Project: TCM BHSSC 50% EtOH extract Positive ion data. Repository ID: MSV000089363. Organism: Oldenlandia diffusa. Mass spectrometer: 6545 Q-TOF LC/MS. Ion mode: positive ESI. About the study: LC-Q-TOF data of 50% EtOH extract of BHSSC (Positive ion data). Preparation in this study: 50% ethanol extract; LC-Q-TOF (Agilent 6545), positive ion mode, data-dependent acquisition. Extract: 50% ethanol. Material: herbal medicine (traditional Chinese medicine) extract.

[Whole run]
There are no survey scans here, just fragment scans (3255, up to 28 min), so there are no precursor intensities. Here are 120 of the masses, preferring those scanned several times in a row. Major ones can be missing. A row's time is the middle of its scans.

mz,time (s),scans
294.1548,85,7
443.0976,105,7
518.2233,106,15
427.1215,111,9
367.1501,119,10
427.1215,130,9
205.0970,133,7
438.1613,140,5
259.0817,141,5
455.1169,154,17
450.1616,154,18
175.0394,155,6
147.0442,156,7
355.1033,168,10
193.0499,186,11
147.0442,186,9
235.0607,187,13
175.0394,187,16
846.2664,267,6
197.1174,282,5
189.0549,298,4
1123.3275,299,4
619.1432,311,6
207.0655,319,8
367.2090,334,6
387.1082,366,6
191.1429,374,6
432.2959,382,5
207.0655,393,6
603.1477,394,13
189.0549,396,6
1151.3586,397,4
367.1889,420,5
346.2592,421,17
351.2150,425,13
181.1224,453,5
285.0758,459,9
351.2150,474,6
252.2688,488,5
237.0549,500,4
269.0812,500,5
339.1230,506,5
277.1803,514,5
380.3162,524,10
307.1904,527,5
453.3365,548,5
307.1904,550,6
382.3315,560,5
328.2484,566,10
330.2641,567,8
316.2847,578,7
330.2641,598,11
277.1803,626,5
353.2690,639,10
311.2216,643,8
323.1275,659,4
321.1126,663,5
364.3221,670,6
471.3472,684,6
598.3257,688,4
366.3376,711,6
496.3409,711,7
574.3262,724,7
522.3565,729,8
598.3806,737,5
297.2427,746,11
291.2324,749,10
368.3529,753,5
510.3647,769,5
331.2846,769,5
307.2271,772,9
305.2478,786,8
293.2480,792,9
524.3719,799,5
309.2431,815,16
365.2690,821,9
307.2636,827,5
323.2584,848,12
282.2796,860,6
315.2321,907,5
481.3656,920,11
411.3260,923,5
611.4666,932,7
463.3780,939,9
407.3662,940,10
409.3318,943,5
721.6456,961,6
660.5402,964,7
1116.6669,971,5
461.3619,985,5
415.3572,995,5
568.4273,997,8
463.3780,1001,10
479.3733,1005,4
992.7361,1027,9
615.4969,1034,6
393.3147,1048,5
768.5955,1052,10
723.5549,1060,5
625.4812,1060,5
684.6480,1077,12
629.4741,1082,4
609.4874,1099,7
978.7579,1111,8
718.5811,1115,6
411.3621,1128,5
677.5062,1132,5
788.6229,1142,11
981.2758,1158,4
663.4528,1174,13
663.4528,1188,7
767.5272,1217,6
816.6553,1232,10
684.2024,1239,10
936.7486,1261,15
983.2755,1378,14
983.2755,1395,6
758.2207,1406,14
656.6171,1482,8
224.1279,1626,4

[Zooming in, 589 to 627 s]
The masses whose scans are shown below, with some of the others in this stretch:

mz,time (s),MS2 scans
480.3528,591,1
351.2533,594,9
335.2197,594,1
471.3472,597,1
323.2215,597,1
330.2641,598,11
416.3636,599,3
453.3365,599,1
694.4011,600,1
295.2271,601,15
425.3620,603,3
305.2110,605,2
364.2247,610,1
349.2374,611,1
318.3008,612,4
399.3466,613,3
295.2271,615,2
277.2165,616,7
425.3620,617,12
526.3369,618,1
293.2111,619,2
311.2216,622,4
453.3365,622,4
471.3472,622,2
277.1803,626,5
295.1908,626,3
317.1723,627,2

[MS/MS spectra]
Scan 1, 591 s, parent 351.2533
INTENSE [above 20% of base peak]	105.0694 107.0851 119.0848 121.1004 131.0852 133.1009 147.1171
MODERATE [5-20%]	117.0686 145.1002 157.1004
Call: Ion C21H35O4+, likely [M+H]+ of C21H34O4; structure open. (p = 0.87).
Fragment ions: 105.0694 = C8H9+; 107.0851 = C8H11+; 117.0686 = C9H9+; 119.0848 = C9H11+; 131.0852 = C10H11+; 145.1002 = C11H13+; 147.1171 = C11H15+; 157.1004 = C12H13+

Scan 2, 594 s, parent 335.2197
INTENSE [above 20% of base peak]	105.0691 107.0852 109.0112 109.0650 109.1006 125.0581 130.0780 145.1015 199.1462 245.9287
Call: Ion formula probably C18H32NaO4+. (p = 0.69).
Fragment ions: 105.0691 = C8H9+; 107.0852 = C8H11+; 109.0650 = C7H9O+; 109.1006 = C8H13+; 130.0780 = C10H10+•; 145.1015 = C11H13+

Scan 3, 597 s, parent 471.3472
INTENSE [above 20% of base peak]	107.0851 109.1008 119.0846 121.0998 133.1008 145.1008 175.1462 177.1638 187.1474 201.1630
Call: The ion is C30H47O4+. (p = 0.99). Class: Prenol lipids.
Fragment ions: 107.0851 = C8H11+; 109.1008 = C8H13+; 119.0846 = C9H11+; 145.1008 = C11H13+; 177.1638 = C13H21+; 187.1474 = C14H19+; 201.1630 = C15H21+

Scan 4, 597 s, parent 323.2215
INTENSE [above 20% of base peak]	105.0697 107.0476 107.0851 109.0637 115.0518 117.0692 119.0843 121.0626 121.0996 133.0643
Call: Ion formula probably C19H31O4+.

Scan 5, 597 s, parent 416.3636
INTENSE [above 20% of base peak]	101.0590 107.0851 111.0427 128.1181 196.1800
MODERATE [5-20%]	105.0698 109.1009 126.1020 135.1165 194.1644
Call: By mass alone: 135.1165 C10H15+, 126.1020 C6H12N3+, 109.1009 C8H13+, 107.0851 C8H11+, 105.0698 C8H9+.

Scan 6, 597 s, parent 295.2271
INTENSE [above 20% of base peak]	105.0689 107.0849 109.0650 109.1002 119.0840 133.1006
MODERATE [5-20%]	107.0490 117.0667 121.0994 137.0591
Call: The ion is C18H31O3+. This scan alone may not settle the call. (p = 0.95).
Fragment ions: 105.0689 = C8H9+ loss of C10H22O3; 107.0490 = C7H7O+ loss of C11H24O2; 107.0849 = C8H11+ loss of C10H20O3; 109.0650 = C7H9O+ loss of C11H22O2; 109.1002 = C8H13+ loss of C10H18O3; 137.0591 = C8H9O2+ loss of C10H22O

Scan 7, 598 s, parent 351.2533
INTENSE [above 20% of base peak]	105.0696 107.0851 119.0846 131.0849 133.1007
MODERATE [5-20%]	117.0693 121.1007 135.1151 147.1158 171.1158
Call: Ion C21H35O4+, likely [M+H]+ of C21H34O4; structure open. (p = 0.87).
Fragment ions: 105.0696 = C8H9+; 107.0851 = C8H11+; 117.0693 = C9H9+; 119.0846 = C9H11+; 131.0849 = C10H11+; 147.1158 = C11H15+; 171.1158 = C13H15+

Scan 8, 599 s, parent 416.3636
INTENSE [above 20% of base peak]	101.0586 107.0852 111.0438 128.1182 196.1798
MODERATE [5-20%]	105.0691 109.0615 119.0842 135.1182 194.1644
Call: By mass alone: 119.0842 C9H11+, 111.0438 C6H7O2+, 107.0852 C8H11+, 105.0691 C8H9+. Candidate ion formulas, none certain: C26H46N3O+, score 0.45.

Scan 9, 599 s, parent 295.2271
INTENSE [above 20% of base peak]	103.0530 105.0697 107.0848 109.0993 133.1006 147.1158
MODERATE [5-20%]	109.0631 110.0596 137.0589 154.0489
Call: Ion C18H31O3+, likely [M+H]+ of C18H30O3; structure open. (p = 0.70).
Fragment ions: 103.0530 = C8H7+; 105.0697 = C8H9+ loss of C10H22O3; 107.0848 = C8H11+ loss of C10H20O3; 137.0589 = C8H9O2+ loss of C10H22O; 147.1158 = C11H15+ loss of C7H16O3

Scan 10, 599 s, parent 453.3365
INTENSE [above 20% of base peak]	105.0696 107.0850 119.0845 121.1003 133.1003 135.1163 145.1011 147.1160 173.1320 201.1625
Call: The ion is C30H45O3+. (p = 1.00).
Fragment ions: 105.0696 = C8H9+; 107.0850 = C8H11+; 119.0845 = C9H11+; 135.1163 = C10H15+; 145.1011 = C11H13+; 147.1160 = C11H15+; 173.1320 = C13H17+; 201.1625 = C15H21+

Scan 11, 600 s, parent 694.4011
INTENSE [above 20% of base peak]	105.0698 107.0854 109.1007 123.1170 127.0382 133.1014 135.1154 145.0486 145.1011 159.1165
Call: Ion formula probably C33H60NO14+. (p = 0.58).
Fragment ions: 105.0698 = C8H9+; 107.0854 = C8H11+; 109.1007 = C8H13+; 123.1170 = C9H15+; 127.0382 = C6H7O3+; 135.1154 = C10H15+; 145.0486 = C6H9O4+; 145.1011 = C11H13+; 159.1165 = C12H15+

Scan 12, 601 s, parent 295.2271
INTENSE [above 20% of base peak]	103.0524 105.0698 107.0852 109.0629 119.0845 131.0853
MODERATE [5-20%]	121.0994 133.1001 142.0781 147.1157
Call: Ion C18H31O3+, likely [M+H]+ of C18H30O3; structure open. This scan alone may not settle the call. (p = 0.81).
Fragment ions: 105.0698 = C8H9+ loss of C10H22O3; 107.0852 = C8H11+ loss of C10H20O3; 119.0845 = C9H11+ loss of C9H20O3; 131.0853 = C10H11+; 142.0781 = C11H10+•; 147.1157 = C11H15+ loss of C7H16O3

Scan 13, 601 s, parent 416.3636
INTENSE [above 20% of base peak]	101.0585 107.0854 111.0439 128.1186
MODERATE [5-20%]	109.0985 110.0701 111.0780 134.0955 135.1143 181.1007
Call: By mass alone: 134.0955 C9H12N+, 111.0439 C6H7O2+, 110.0701 C5H8N3+, 107.0854 C8H11+.

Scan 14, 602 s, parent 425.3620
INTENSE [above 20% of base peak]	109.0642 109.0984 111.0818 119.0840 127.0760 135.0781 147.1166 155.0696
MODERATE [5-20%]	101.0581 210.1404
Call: Tentatively DINCH, CC(C)CCCCCCOC(=O)C1CCCCC1C(=O)OCCCCCCC(C)C (C26H48O4, [M+H]+).

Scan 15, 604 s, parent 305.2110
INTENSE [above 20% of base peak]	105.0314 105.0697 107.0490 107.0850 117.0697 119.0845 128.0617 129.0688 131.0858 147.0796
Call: The ion is C19H29O3+. (p = 1.00).
Fragment ions: 105.0697 = C8H9+; 107.0490 = C7H7O+ loss of C12H22O2; 107.0850 = C8H11+ loss of C11H18O3; 117.0697 = C9H9+ loss of C10H20O3; 119.0845 = C9H11+ loss of C10H18O3; 128.0617 = C10H8+•; 129.0688 = C10H9+ loss of C9H20O3; 131.0858 = C10H11+ loss of C9H18O3; 147.0796 = C10H11O+ loss of C9H18O2

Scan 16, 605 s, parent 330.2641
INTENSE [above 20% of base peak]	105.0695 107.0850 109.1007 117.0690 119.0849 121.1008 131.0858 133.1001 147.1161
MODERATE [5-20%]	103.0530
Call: Ion C18H36NO4+, likely [M+NH4]+ of C18H32O4; structure open. (p = 0.94).
Fragment ions: 103.0530 = C8H7+; 105.0695 = C8H9+; 107.0850 = C8H11+; 109.1007 = C8H13+; 117.0690 = C9H9+; 119.0849 = C9H11+; 131.0858 = C10H11+; 147.1161 = C11H15+

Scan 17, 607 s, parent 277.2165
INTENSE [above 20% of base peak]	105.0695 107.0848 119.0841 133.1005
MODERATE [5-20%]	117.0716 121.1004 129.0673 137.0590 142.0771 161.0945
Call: The ion is C18H29O2+. (p = 1.00). Class: Prenol lipids.
Fragment ions: 105.0695 = C8H9+ loss of C10H20O2; 107.0848 = C8H11+ loss of C10H18O2; 137.0590 = C8H9O2+ loss of C10H20; 142.0771 = C11H10+•

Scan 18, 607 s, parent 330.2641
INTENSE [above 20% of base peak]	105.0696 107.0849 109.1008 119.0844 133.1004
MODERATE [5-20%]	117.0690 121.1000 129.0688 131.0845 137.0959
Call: Ion C18H36NO4+, likely [M+NH4]+ of C18H32O4; structure open. (p = 0.94).
Fragment ions: 105.0696 = C8H9+; 107.0849 = C8H11+; 109.1008 = C8H13+; 117.0690 = C9H9+; 119.0844 = C9H11+; 129.0688 = C10H9+; 131.0845 = C10H11+; 137.0959 = C9H13O+

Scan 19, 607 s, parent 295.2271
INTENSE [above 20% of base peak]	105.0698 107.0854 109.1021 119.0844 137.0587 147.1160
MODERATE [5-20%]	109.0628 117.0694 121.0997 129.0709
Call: Ion C18H31O3+, likely [M+H]+ of C18H30O3; structure open. (p = 0.93).
Fragment ions: 105.0698 = C8H9+ loss of C10H22O3; 107.0854 = C8H11+ loss of C10H20O3; 117.0694 = C9H9+; 119.0844 = C9H11+ loss of C9H20O3; 137.0587 = C8H9O2+ loss of C10H22O; 147.1160 = C11H15+ loss of C7H16O3

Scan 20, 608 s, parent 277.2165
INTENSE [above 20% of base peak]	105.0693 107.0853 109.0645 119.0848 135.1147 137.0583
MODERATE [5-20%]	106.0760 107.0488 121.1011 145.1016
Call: The ion is C18H29O2+. (p = 1.00). Class: Prenol lipids.
Fragment ions: 105.0693 = C8H9+ loss of C10H20O2; 107.0488 = C7H7O+ loss of C11H22O; 107.0853 = C8H11+ loss of C10H18O2; 109.0645 = C7H9O+ loss of C11H20O; 119.0848 = C9H11+ loss of C9H18O2; 137.0583 = C8H9O2+ loss of C10H20; 145.1016 = C11H13+ loss of C7H16O2

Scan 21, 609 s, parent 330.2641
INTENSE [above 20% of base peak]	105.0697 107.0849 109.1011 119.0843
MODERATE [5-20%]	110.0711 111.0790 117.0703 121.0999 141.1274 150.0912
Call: Ion C18H36NO4+, likely [M+NH4]+ of C18H32O4; structure open. (p = 0.92).
Fragment ions: 105.0697 = C8H9+; 107.0849 = C8H11+; 109.1011 = C8H13+; 117.0703 = C9H9+; 119.0843 = C9H11+; 141.1274 = C9H17O+ loss of C9H19NO3; 150.0912 = C9H12NO+

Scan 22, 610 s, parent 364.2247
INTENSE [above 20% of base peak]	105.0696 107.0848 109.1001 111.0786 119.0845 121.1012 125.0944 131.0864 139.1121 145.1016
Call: By mass alone: 145.1016 C11H13+, 139.1121 C9H15O+, 119.0845 C9H11+, 109.1001 C8H13+, 107.0848 C8H11+, 105.0696 C8H9+.

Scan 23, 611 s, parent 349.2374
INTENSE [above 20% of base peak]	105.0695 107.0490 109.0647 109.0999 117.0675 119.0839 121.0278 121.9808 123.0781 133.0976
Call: By mass alone: 109.0999 C8H13+, 109.0647 C7H9O+, 107.0490 C7H7O+, 105.0695 C8H9+.

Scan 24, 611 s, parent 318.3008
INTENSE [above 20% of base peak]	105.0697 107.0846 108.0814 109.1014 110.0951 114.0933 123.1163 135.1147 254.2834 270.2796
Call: The ion is C18H40NO3+. (p = 0.92).
Fragment ions: 105.0697 = C8H9+; 107.0846 = C8H11+; 109.1014 = C8H13+; 123.1163 = C9H15+; 254.2834 = C17H36N+ loss of CH2O2 + H2O; 270.2796 = C17H36NO+ loss of CH4O2

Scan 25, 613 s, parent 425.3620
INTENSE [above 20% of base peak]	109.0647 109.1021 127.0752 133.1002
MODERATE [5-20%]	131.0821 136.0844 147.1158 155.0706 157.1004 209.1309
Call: The ion is C26H49O4+. (p = 0.93).
Fragment ions: 109.0647 = C7H9O+; 127.0752 = C7H11O2+; 147.1158 = C11H15+; 155.0706 = C8H11O3+; 157.1004 = C12H13+
Candidates for C26H48O4 [M+H]+, with the chance of each: DINCH, CC(C)CCCCCCOC(=O)C1CCCCC1C(=O)OCCCCCCC(C)C (25%); dinonyl cyclohexane-1,2-dicarboxylate, CCCCCCCCCOC(=O)C1CCCCC1C(=O)OCCCCCCCCC (13%); not listed (62%)

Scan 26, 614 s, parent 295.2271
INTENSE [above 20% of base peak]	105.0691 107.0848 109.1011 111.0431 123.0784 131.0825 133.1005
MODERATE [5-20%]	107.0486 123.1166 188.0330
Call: The ion is C18H31O3+. (p = 0.96).
Fragment ions: 105.0691 = C8H9+ loss of C10H22O3; 107.0486 = C7H7O+ loss of C11H24O2; 107.0848 = C8H11+ loss of C10H20O3; 109.1011 = C8H13+ loss of C10H18O3; 111.0431 = C6H7O2+ loss of C12H24O; 123.1166 = C9H15+ loss of C9H16O3

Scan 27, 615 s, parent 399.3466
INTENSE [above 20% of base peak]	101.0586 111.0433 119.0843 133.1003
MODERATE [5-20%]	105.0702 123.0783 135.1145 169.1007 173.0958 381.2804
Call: Ion formula probably C24H47O4+. (p = 0.62).
Fragment ions: 101.0586 = C5H9O2+; 105.0702 = C8H9+; 111.0433 = C6H7O2+; 119.0843 = C9H11+

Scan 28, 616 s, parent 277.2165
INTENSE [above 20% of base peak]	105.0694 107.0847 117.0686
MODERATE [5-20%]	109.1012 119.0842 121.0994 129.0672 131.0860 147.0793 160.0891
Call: The ion is C18H29O2+. (p = 1.00). Class: Prenol lipids.
Fragment ions: 105.0694 = C8H9+ loss of C10H20O2; 107.0847 = C8H11+ loss of C10H18O2; 109.1012 = C8H13+ loss of C10H16O2; 117.0686 = C9H9+ loss of C9H20O2; 119.0842 = C9H11+ loss of C9H18O2; 131.0860 = C10H11+ loss of C8H18O2; 147.0793 = C10H11O+ loss of C8H18O

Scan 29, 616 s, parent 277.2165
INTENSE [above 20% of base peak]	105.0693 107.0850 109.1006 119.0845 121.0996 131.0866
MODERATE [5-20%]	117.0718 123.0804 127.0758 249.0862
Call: The ion is C18H29O2+. (p = 1.00). Class: Prenol lipids.
Fragment ions: 105.0693 = C8H9+ loss of C10H20O2; 107.0850 = C8H11+ loss of C10H18O2; 109.1006 = C8H13+ loss of C10H16O2; 119.0845 = C9H11+ loss of C9H18O2; 123.0804 = C8H11O+ loss of C10H18O; 127.0758 = C7H11O2+ loss of C11H18

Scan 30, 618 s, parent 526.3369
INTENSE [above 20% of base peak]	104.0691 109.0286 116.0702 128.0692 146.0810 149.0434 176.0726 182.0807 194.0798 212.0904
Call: Ion formula probably C28H48NO8+. (p = 0.60).
Fragment ions: 109.0286 = C6H5O2+; 116.0702 = C5H10NO2+; 128.0692 = C6H10NO2+; 146.0810 = C6H12NO3+; 149.0434 = C5H9O5+; 182.0807 = C9H12NO3+; 194.0798 = C10H12NO3+; 212.0904 = C10H14NO4+

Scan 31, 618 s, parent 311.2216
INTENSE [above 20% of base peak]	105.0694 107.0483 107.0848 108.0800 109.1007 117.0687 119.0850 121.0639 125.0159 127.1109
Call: The ion is C18H31O4+. (p = 0.93).
Fragment ions: 105.0694 = C8H9+; 107.0483 = C7H7O+; 107.0848 = C8H11+; 109.1007 = C8H13+; 117.0687 = C9H9+; 119.0850 = C9H11+ loss of C9H20O4; 121.0639 = C8H9O+ loss of C10H22O3; 127.1109 = C8H15O+ loss of C10H16O3

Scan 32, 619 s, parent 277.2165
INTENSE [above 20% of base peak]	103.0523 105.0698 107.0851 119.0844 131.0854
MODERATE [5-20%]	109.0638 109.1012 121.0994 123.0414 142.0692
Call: The ion is C18H29O2+. (p = 1.00). Class: Prenol lipids.
Fragment ions: 105.0698 = C8H9+ loss of C10H20O2; 107.0851 = C8H11+ loss of C10H18O2; 109.0638 = C7H9O+ loss of C11H20O; 109.1012 = C8H13+ loss of C10H16O2; 119.0844 = C9H11+ loss of C9H18O2; 131.0854 = C10H11+ loss of C8H18O2

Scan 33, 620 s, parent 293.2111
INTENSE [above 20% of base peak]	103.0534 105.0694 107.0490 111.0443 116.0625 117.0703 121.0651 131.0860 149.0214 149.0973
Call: The ion is C18H29O3+. (p = 0.95).
Fragment ions: 103.0534 = C8H7+ loss of C10H22O3; 105.0694 = C8H9+ loss of C10H20O3; 107.0490 = C7H7O+ loss of C11H22O2; 111.0443 = C6H7O2+ loss of C12H22O; 116.0625 = C9H8+•; 117.0703 = C9H9+ loss of C9H20O3; 121.0651 = C8H9O+ loss of C10H20O2; 131.0860 = C10H11+ loss of C8H18O3

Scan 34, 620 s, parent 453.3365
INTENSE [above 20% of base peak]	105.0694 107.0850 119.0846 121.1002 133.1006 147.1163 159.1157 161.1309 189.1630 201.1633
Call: The ion is C30H45O3+. (p = 1.00). Class: Prenol lipids.
Fragment ions: 105.0694 = C8H9+; 107.0850 = C8H11+; 119.0846 = C9H11+; 147.1163 = C11H15+; 159.1157 = C12H15+; 189.1630 = C14H21+; 201.1633 = C15H21+

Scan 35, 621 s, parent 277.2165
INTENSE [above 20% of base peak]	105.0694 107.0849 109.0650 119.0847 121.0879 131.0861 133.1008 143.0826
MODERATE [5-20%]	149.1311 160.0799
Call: The ion is C18H29O2+. (p = 1.00). Class: Prenol lipids.
Fragment ions: 105.0694 = C8H9+ loss of C10H20O2; 107.0849 = C8H11+ loss of C10H18O2; 109.0650 = C7H9O+ loss of C11H20O; 119.0847 = C9H11+ loss of C9H18O2; 149.1311 = C11H17+ loss of C7H12O2

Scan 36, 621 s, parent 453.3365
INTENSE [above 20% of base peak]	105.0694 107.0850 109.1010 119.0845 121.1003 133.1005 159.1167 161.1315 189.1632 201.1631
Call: The ion is C30H45O3+. (p = 1.00).
Fragment ions: 105.0694 = C8H9+; 107.0850 = C8H11+; 109.1010 = C8H13+; 119.0845 = C9H11+; 159.1167 = C12H15+; 161.1315 = C12H17+; 189.1632 = C14H21+; 201.1631 = C15H21+

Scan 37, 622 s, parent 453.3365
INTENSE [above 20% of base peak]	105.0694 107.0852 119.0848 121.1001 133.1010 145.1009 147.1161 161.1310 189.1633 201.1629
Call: The ion is C30H45O3+. (p = 1.00).
Fragment ions: 105.0694 = C8H9+; 107.0852 = C8H11+; 119.0848 = C9H11+; 145.1009 = C11H13+; 147.1161 = C11H15+; 161.1310 = C12H17+; 189.1633 = C14H21+; 201.1629 = C15H21+

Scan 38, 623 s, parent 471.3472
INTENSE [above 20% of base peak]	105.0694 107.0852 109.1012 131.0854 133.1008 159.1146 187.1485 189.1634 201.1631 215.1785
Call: Ion C30H47O4+, likely [M+H]+ of C30H46O4; structure open. (p = 0.84).
Fragment ions: 105.0694 = C8H9+; 107.0852 = C8H11+; 109.1012 = C8H13+; 131.0854 = C10H11+; 187.1485 = C14H19+; 189.1634 = C14H21+; 201.1631 = C15H21+; 215.1785 = C16H23+
Candidates for C30H46O4 [M+H]+, with the chance of each: C=C(C)C1CCC2(C(=O)O)CCC3(C)C(CCC4C5(C)CCC(=O)C(C)(C)C5C(O)CC43C)C12 (7%); Gypsogenin, CC1(C)CCC2(C(=O)O)CCC3(C)C(=CCC4C5(C)CCC(O)C(C)(C=O)C5CCC43C)C2C1 (4%); not listed (89%)

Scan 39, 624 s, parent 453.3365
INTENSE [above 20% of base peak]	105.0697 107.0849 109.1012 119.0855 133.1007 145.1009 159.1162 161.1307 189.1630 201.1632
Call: Comes out with scan 38, and together they fit one molecule, C30H46O4, as [M+H]+ there and [M+H-H2O]+ here. That would make the ion C30H45O3+.
Fragment ions: 105.0697 = C8H9+; 107.0849 = C8H11+; 109.1012 = C8H13+; 119.0855 = C9H11+; 145.1009 = C11H13+; 159.1162 = C12H15+; 189.1630 = C14H21+; 201.1632 = C15H21+

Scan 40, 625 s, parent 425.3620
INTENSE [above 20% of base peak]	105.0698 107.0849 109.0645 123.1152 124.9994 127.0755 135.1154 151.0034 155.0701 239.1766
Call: Ion formula probably C26H49O4+. (p = 0.69).
Fragment ions: 105.0698 = C8H9+; 107.0849 = C8H11+; 109.0645 = C7H9O+; 127.0755 = C7H11O2+; 135.1154 = C10H15+; 155.0701 = C8H11O3+
Candidates for C26H48O4 [M+H]+, with the chance of each: DINCH, CC(C)CCCCCCOC(=O)C1CCCCC1C(=O)OCCCCCCC(C)C (25%); dinonyl cyclohexane-1,2-dicarboxylate, CCCCCCCCCOC(=O)C1CCCCC1C(=O)OCCCCCCCCC (7%); not listed (68%)

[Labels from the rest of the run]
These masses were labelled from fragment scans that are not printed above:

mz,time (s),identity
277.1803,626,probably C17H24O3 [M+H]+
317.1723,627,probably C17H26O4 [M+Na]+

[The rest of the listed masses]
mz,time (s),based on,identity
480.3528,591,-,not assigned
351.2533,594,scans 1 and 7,probably C21H34O4 [M+H]+
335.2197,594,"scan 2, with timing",probably [M+Na]+ of the molecule that gives 330.2641 (C18H32O4)
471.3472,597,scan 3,C30H47O4+
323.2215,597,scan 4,tentatively C19H31O4+
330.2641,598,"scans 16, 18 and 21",probably C18H32O4 [M+NH4]+
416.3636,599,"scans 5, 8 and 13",not assigned
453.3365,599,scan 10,C30H45O3+
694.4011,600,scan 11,tentatively C33H60NO14+
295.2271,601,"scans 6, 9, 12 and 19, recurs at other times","probably C18H30O3 [M+H]+ (perhaps background, or a peak's tail)"
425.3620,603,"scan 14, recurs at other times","tentatively DINCH, C26H48O4 [M+H]+, usually a lab contaminant (perhaps background, or a peak's tail)"
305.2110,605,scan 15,C19H29O3+
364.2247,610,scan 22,not assigned
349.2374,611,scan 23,not assigned
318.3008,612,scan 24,C18H40NO3+
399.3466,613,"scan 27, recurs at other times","tentatively C24H47O4+ (perhaps background, or a peak's tail)"
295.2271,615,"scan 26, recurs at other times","C18H31O3+ (perhaps background, or a peak's tail)"
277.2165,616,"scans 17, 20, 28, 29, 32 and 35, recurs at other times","C18H29O2+ (perhaps background, or a peak's tail)"
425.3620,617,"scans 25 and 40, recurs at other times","C26H49O4+ (perhaps background, or a peak's tail)"
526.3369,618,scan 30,tentatively C28H48NO8+
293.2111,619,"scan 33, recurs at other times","C18H29O3+ (perhaps background, or a peak's tail)"
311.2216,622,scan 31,C18H31O4+
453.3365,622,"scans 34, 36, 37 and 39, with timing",probably [M+H-H2O]+ of the molecule that gives 471.3472 (C30H46O4)
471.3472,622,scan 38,probably C30H46O4 [M+H]+
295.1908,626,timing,probably [M+H]+ of the molecule that gives 317.1723 (C17H26O4)

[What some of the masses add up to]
- At 598 s, 2 masses probably come from one molecule, C18H32O4: 330.2641 [M+NH4]+ and 335.2197 [M+Na]+.
- At 622 s, 2 masses probably come from one molecule, C30H46O4: 471.3472 [M+H]+ and 453.3365 [M+H-H2O]+.
- At 627 s, 2 masses probably come from one molecule, C17H26O4: 317.1723 [M+Na]+ and 295.1908 [M+H]+.